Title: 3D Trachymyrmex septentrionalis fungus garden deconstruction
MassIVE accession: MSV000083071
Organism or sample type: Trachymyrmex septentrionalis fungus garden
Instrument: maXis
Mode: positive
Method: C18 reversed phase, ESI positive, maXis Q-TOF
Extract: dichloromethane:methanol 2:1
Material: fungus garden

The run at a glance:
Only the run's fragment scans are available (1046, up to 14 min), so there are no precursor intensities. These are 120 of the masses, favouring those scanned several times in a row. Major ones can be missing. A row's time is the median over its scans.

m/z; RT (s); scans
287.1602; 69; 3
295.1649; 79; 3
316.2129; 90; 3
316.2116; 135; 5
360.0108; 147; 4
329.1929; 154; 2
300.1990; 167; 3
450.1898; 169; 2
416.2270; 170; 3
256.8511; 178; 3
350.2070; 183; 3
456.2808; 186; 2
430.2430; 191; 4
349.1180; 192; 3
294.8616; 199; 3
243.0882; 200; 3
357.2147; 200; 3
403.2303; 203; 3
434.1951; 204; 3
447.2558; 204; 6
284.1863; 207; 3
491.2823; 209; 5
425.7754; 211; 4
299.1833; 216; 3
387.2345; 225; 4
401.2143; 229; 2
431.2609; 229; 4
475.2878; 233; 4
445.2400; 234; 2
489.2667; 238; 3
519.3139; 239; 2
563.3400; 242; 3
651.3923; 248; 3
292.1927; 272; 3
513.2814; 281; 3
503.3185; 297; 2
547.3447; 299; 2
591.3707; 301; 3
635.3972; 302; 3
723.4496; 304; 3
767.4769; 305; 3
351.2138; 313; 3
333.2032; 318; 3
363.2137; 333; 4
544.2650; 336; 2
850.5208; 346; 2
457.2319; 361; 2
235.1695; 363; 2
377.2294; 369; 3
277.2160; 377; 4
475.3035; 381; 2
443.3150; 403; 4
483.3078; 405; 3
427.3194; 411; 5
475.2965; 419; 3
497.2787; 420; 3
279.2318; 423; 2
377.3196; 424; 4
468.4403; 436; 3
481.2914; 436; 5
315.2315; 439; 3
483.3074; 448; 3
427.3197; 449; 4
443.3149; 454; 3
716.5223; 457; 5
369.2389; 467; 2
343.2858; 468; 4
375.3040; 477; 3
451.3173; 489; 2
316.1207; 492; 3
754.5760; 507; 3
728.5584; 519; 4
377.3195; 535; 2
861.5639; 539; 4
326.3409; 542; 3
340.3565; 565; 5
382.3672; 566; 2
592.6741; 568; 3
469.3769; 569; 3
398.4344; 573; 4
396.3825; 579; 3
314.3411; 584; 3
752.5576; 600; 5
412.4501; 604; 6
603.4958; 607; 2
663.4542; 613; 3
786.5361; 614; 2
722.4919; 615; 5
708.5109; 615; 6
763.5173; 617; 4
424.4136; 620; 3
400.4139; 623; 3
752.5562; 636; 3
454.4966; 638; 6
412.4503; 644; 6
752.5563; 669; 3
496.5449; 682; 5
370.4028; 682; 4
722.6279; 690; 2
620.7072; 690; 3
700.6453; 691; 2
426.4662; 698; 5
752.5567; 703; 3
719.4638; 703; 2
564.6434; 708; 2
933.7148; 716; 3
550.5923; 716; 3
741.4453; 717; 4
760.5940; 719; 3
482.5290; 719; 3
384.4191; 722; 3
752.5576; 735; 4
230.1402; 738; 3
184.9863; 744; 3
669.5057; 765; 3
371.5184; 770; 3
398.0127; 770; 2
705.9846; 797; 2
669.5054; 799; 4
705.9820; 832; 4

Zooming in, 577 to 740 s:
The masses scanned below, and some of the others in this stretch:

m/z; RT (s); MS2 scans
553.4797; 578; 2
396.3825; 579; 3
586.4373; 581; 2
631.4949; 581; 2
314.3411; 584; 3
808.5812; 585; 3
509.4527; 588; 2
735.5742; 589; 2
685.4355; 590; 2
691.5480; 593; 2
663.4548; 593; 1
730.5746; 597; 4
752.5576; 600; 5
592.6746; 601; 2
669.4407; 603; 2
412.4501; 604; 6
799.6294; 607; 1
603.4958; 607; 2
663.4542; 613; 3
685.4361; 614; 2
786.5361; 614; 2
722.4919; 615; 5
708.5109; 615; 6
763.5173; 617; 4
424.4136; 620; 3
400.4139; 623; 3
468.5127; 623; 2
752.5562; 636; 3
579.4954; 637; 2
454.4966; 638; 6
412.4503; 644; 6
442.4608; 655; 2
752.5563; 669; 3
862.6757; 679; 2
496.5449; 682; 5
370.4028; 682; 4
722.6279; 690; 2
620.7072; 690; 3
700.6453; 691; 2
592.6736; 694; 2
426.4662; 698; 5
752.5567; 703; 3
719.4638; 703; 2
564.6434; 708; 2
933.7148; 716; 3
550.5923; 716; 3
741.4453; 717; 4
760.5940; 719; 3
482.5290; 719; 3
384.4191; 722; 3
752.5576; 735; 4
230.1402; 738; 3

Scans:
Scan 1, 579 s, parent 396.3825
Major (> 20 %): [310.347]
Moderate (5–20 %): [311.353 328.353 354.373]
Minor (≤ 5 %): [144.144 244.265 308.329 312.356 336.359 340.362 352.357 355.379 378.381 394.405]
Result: Tentative composition C25H50NO2+. A better scan would help confirm this.
Assigned peaks:
310.347: C21H44N+ (C4H6O2 lost)
352.357: C23H46NO+ (C2H4O lost)
354.373: C23H48NO+ (C2H2O lost)

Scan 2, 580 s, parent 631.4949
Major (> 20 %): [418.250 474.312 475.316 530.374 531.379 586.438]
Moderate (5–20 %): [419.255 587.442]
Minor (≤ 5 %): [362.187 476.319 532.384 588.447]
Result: Tentative composition C37H68NaO6+. A better scan would help confirm this. Much of the strong signal is not assigned to this ion.

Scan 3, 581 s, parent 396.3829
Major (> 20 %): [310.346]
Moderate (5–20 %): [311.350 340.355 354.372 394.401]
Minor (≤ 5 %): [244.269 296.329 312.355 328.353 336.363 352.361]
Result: Tentative composition C25H50NO2+. A better scan would help confirm this.
Assigned peaks:
310.346: C21H44N+ (C4H6O2 lost)

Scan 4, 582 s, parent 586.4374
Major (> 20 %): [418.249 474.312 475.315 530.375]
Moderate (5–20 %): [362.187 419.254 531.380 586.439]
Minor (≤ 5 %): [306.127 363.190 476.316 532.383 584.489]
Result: Likely formula C36H60NO3P ([M+H]+, ion C36H61NO3P+).
Structure candidates for C36H60NO3P [M+H]+, most likely first:
11% CCCCN(CCCC)P(=O)(Oc1ccc(C(C)(C)C)cc1C(C)(C)C)Oc1ccc(C(C)(C)C)cc1C(C)(C)C (in silico)
3% CC(C)(C)c1cc(C(C)(C)C)c(OP(N)(=O)Oc2c(C(C)(C)C)cc(C(C)(C)C)cc2C(C)(C)C)c(C(C)(C)C)c1 (in silico)
86% something else
Assigned peaks:
362.187: C20H29NO3P+
418.249: C24H37NO3P+
474.312: C28H45NO3P+
530.375: C32H53NO3P+ (C4H8 lost)
586.439: precursor

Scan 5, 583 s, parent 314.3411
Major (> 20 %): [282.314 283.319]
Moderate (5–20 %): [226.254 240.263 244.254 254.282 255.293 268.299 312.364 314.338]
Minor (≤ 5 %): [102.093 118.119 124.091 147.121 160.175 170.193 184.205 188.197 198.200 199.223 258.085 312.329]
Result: Tentative composition C20H44NO+. A better scan would help confirm this.

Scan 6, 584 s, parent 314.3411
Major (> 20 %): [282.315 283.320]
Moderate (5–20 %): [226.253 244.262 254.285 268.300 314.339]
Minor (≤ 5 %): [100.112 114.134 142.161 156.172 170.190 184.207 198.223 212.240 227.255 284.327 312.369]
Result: Likely formula C20H43NO ([M+H]+, ion C20H44NO+).
Assigned peaks:
226.253: C15H32N+ (C5H12O lost)
254.285: C17H36N+ (C3H8O lost)
268.300: C18H38N+ (C2H6O lost)
282.315: C19H40N+ (CH4O lost)

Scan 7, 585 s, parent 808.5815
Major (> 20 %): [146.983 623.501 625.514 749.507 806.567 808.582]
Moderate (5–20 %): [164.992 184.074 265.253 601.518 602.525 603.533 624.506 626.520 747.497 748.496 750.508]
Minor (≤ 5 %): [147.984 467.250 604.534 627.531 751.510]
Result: Tentative composition C44H84NNaO8P+.
Assigned peaks:
146.983: C2H5NaO4P+
164.992: C2H7NaO5P+
749.507: C41H75NaO8P+ (C3H9N lost)
808.582: precursor

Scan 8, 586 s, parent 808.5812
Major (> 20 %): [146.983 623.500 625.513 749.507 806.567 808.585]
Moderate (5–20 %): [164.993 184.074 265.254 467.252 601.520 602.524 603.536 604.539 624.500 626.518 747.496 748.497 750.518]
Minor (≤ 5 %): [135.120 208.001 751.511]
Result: Tentative composition C44H84NNaO8P+. Likely class: Glycerophospholipids.
Assigned peaks:
146.983: C2H5NaO4P+
164.993: C2H7NaO5P+
265.254: C18H33O+
467.252: C23H41NaO6P+
749.507: C41H75NaO8P+ (C3H9N lost)
750.518: C41H76NaO8P+•
808.585: precursor

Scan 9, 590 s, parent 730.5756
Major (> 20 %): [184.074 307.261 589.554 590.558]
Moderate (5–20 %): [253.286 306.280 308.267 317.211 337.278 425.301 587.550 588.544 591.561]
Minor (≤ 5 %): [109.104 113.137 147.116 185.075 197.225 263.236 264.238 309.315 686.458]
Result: Ion formula C41H81NO7P+; adduct and structure open. Likely class: Glycerophospholipids.
Assigned peaks:
184.074: C5H15NO4P+
306.280: C20H36NO+
317.211: C20H29O3+
589.554: C39H73O3+

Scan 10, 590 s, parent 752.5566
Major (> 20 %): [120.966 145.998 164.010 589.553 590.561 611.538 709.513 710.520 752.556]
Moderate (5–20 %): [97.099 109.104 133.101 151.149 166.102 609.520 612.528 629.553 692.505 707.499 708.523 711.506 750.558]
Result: A weak lead: PE O-36:2, C41H80NO7P, [M+Na]+.
Assigned peaks:
133.101: C10H13+
145.998: C2H6NNaO3P+
151.149: C11H19+
164.010: C2H8NNaO4P+
611.538: C39H72NaO3+
692.505: C38H72NNaO6P+ (C3H8O lost)
707.499: C39H73NaO7P+ (C2H7N lost)
709.513: C39H75NaO7P+ (C2H5N lost)
752.556: precursor

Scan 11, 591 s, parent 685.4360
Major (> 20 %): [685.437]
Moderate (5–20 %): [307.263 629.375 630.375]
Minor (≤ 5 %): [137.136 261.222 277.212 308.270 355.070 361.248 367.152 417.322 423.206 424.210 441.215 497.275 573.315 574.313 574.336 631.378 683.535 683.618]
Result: Ion formula C42H63NaO4P+; adduct and structure open. Another ion of the same compound would help confirm this.

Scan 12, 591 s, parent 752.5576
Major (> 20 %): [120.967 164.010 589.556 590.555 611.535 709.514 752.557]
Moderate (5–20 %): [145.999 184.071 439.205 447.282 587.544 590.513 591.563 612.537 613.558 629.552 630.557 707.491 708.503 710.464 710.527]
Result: Ion formula C41H80NNaO7P+; adduct and structure open. Likely class: Glycerophospholipids.
Assigned peaks:
145.999: C2H6NNaO3P+
164.010: C2H8NNaO4P+
587.544: C39H71O3+
590.555: C38H72NO3+
629.552: C39H74NaO4+
709.514: C39H75NaO7P+ (C2H5N lost)
752.557: precursor

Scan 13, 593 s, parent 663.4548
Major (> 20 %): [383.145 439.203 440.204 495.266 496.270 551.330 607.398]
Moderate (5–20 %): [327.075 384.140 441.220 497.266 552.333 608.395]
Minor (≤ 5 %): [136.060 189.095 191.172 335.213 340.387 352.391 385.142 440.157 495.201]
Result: [M+H]+ of C42H63O4P, probably Tris(2,4-di-tert-butylphenyl)phosphate, CC(C)(C)c1ccc(OP(=O)(Oc2ccc(C(C)(C)C)cc2C(C)(C)C)Oc2ccc(C(C)(C)C)cc2C(C)(C)C)c(C(C)(C)C)c1. Likely class: Organic phosphoric acids and derivatives.
Structure candidates for C42H63O4P [M+H]+, most likely first:
82% Tris(2,4-di-tert-butylphenyl)phosphate, CC(C)(C)c1ccc(OP(=O)(Oc2ccc(C(C)(C)C)cc2C(C)(C)C)Oc2ccc(C(C)(C)C)cc2C(C)(C)C)c(C(C)(C)C)c1
18% something else
Assigned peaks:
383.145: C22H24O4P+
439.203: C26H32O4P+
441.220: C26H34O4P+
495.266: C30H40O4P+
551.330: C34H48O4P+

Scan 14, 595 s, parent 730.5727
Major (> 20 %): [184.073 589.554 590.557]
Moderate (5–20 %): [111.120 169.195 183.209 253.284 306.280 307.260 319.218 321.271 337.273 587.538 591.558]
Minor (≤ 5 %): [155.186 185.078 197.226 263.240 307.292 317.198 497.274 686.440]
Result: Ion formula C41H81NO7P+; adduct and structure open. Likely class: Glycerophospholipids.
Assigned peaks:
169.195: C12H25+
184.073: C5H15NO4P+
263.240: C18H31O+
306.280: C20H36NO+
337.273: C21H37O3+
587.538: C39H71O3+
589.554: C39H73O3+

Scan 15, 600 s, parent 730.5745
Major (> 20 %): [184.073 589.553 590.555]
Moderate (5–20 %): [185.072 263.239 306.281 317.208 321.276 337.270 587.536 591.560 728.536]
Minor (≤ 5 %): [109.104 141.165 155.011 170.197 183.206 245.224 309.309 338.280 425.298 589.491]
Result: Ion formula C41H81NO7P+; adduct and structure open. Likely class: Glycerophospholipids.
Assigned peaks:
263.239: C18H31O+
306.281: C20H36NO+

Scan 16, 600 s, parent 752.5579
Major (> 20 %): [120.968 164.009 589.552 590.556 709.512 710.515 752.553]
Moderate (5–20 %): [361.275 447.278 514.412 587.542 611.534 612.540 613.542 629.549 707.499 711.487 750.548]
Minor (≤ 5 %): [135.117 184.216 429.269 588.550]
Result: A weak lead: PE O-36:2, C41H80NO7P, [M+Na]+.
Assigned peaks:
135.117: C10H15+
164.009: C2H8NNaO4P+
612.540: C40H70NO3+
629.549: C39H74NaO4+
707.499: C39H73NaO7P+ (C2H7N lost)
709.512: C39H75NaO7P+ (C2H5N lost)

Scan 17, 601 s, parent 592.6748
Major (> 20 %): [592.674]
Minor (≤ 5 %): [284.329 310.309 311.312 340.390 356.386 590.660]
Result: Ion formula C41H86N+; adduct and structure open. A better scan would help confirm this.

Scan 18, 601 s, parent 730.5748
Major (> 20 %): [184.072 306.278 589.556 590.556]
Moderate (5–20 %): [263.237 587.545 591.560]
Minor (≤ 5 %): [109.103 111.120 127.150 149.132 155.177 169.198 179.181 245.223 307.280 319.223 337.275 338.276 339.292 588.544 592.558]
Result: Ion formula C41H81NO7P+; adduct and structure open. Likely class: Glycerophospholipids.
Assigned peaks:
263.237: C18H31O+
337.275: C21H37O3+
587.545: C39H71O3+
589.556: C39H73O3+
590.556: C38H72NO3+

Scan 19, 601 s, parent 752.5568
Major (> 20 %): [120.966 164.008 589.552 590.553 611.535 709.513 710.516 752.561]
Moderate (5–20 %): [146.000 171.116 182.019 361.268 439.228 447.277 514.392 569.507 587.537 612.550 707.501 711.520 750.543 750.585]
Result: A weak lead: PE O-36:2, C41H80NO7P, [M+Na]+.
Assigned peaks:
146.000: C4H5NO3P+
164.008: C2H8NNaO4P+
182.019: C2H10NNaO5P+
707.501: C39H73NaO7P+ (C2H7N lost)
709.513: C39H75NaO7P+ (C2H5N lost)
752.561: precursor

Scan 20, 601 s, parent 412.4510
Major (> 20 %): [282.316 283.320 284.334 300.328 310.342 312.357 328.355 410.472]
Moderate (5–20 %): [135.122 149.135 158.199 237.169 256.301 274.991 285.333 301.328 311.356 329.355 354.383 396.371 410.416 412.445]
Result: Tentative composition C27H58NO+. A better scan would help confirm this.
Assigned peaks:
256.301: C17H38N+
282.316: C19H40N+
284.334: C19H42N+
300.328: C19H42NO+

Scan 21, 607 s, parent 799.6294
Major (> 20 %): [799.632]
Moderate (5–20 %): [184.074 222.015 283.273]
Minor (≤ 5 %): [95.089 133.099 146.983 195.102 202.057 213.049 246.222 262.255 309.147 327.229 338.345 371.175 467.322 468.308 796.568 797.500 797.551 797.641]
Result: Tentative composition C45H88N2O7P+.
Assigned peaks:
184.074: C5H15NO4P+
195.102: C11H15O3+
222.015: C6H9NO6P+
246.222: C17H28N+
262.255: C18H32N+
338.345: C22H44NO+
468.308: C22H47NO7P+
799.632: precursor

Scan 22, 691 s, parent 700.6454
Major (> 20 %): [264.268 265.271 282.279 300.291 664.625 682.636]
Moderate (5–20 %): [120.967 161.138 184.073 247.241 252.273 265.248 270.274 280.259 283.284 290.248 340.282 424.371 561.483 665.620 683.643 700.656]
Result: Ion formula C42H86NO6+; adduct and structure open. Likely class: Sphingolipids.
Assigned peaks:
247.241: C18H31+
264.268: C18H34N+
282.279: C18H36NO+
290.248: C19H32NO+
300.291: C18H38NO2+
664.625: C42H82NO4+ (2 H2O lost)
682.636: C42H84NO5+ (H2O lost)
700.656: precursor

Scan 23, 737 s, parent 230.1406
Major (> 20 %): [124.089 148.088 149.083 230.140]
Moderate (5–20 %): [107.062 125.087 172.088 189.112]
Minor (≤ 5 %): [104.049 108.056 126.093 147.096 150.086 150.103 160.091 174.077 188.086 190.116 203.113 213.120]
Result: Ion formula C12H16N5+; adduct and structure open.
Assigned peaks:
104.049: C7H6N+
107.062: C6H7N2+
108.056: C5H6N3+
148.088: C8H10N3+ (C4H6N2 lost)
149.083: C7H9N4+ (C5H7N lost)
150.103: C8H12N3+ (C4H4N2 lost)
172.088: C10H10N3+ (C2H6N2 lost)
174.077: C8H8N5+ (C4H8 lost)
230.140: precursor

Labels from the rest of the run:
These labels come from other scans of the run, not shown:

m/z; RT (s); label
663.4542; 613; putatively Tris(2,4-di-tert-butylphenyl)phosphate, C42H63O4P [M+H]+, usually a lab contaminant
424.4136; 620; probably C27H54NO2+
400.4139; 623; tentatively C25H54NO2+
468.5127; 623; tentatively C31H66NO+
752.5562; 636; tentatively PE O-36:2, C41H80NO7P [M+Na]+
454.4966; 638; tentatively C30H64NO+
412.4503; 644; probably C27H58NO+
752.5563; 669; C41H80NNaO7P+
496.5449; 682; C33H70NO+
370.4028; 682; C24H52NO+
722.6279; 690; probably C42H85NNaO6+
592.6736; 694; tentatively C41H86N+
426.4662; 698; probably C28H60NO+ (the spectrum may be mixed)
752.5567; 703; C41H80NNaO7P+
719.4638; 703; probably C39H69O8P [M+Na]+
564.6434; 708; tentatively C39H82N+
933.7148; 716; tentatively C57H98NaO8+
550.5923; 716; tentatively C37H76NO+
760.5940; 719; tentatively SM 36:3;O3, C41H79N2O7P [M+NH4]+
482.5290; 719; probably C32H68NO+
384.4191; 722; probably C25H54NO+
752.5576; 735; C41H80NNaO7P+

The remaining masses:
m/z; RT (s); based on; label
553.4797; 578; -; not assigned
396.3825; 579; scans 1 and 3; tentatively C25H50NO2+
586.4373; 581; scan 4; probably C36H60NO3P [M+H]+
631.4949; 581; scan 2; tentatively C37H68NaO6+ (the spectrum may be mixed)
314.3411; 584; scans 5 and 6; probably C20H43NO [M+H]+
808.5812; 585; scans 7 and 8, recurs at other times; tentatively C44H84NNaO8P+ (perhaps background, or a peak's tail)
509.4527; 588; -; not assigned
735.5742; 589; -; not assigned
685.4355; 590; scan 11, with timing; probably [M+Na]+ of the molecule that gives 663.4548 (likely Tris(2,4-di-tert-butylphenyl)phosphate), usually a lab contaminant
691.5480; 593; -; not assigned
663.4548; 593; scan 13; likely Tris(2,4-di-tert-butylphenyl)phosphate, C42H63O4P [M+H]+, usually a lab contaminant
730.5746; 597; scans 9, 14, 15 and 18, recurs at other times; C41H81NO7P+ (perhaps background, or a peak's tail)
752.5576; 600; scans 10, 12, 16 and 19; tentatively PE O-36:2, C41H80NO7P [M+Na]+
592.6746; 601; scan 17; probably C41H86N+
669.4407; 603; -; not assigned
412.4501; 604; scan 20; tentatively C27H58NO+
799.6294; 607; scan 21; tentatively C45H88N2O7P+
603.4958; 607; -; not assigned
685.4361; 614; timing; probably [M+Na]+ of the molecule that gives 663.4542 (putatively Tris(2,4-di-tert-butylphenyl)phosphate), usually a lab contaminant
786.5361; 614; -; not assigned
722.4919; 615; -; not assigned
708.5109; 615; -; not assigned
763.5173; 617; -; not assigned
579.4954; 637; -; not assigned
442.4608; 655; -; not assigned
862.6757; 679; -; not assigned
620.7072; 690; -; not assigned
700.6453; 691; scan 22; C42H86NO6+
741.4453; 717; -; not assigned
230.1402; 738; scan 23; C12H16N5+

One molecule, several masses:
- At 593 s, 2 masses probably come from one molecule, likely Tris(2,4-di-tert-butylphenyl)phosphate (C42H63O4P), usually a lab contaminant: 663.4548 [M+H]+ and 685.4355 [M+Na]+.
- At 613 s, 2 masses probably come from one molecule, putatively Tris(2,4-di-tert-butylphenyl)phosphate (C42H63O4P), usually a lab contaminant: 663.4542 [M+H]+ and 685.4361 [M+Na]+.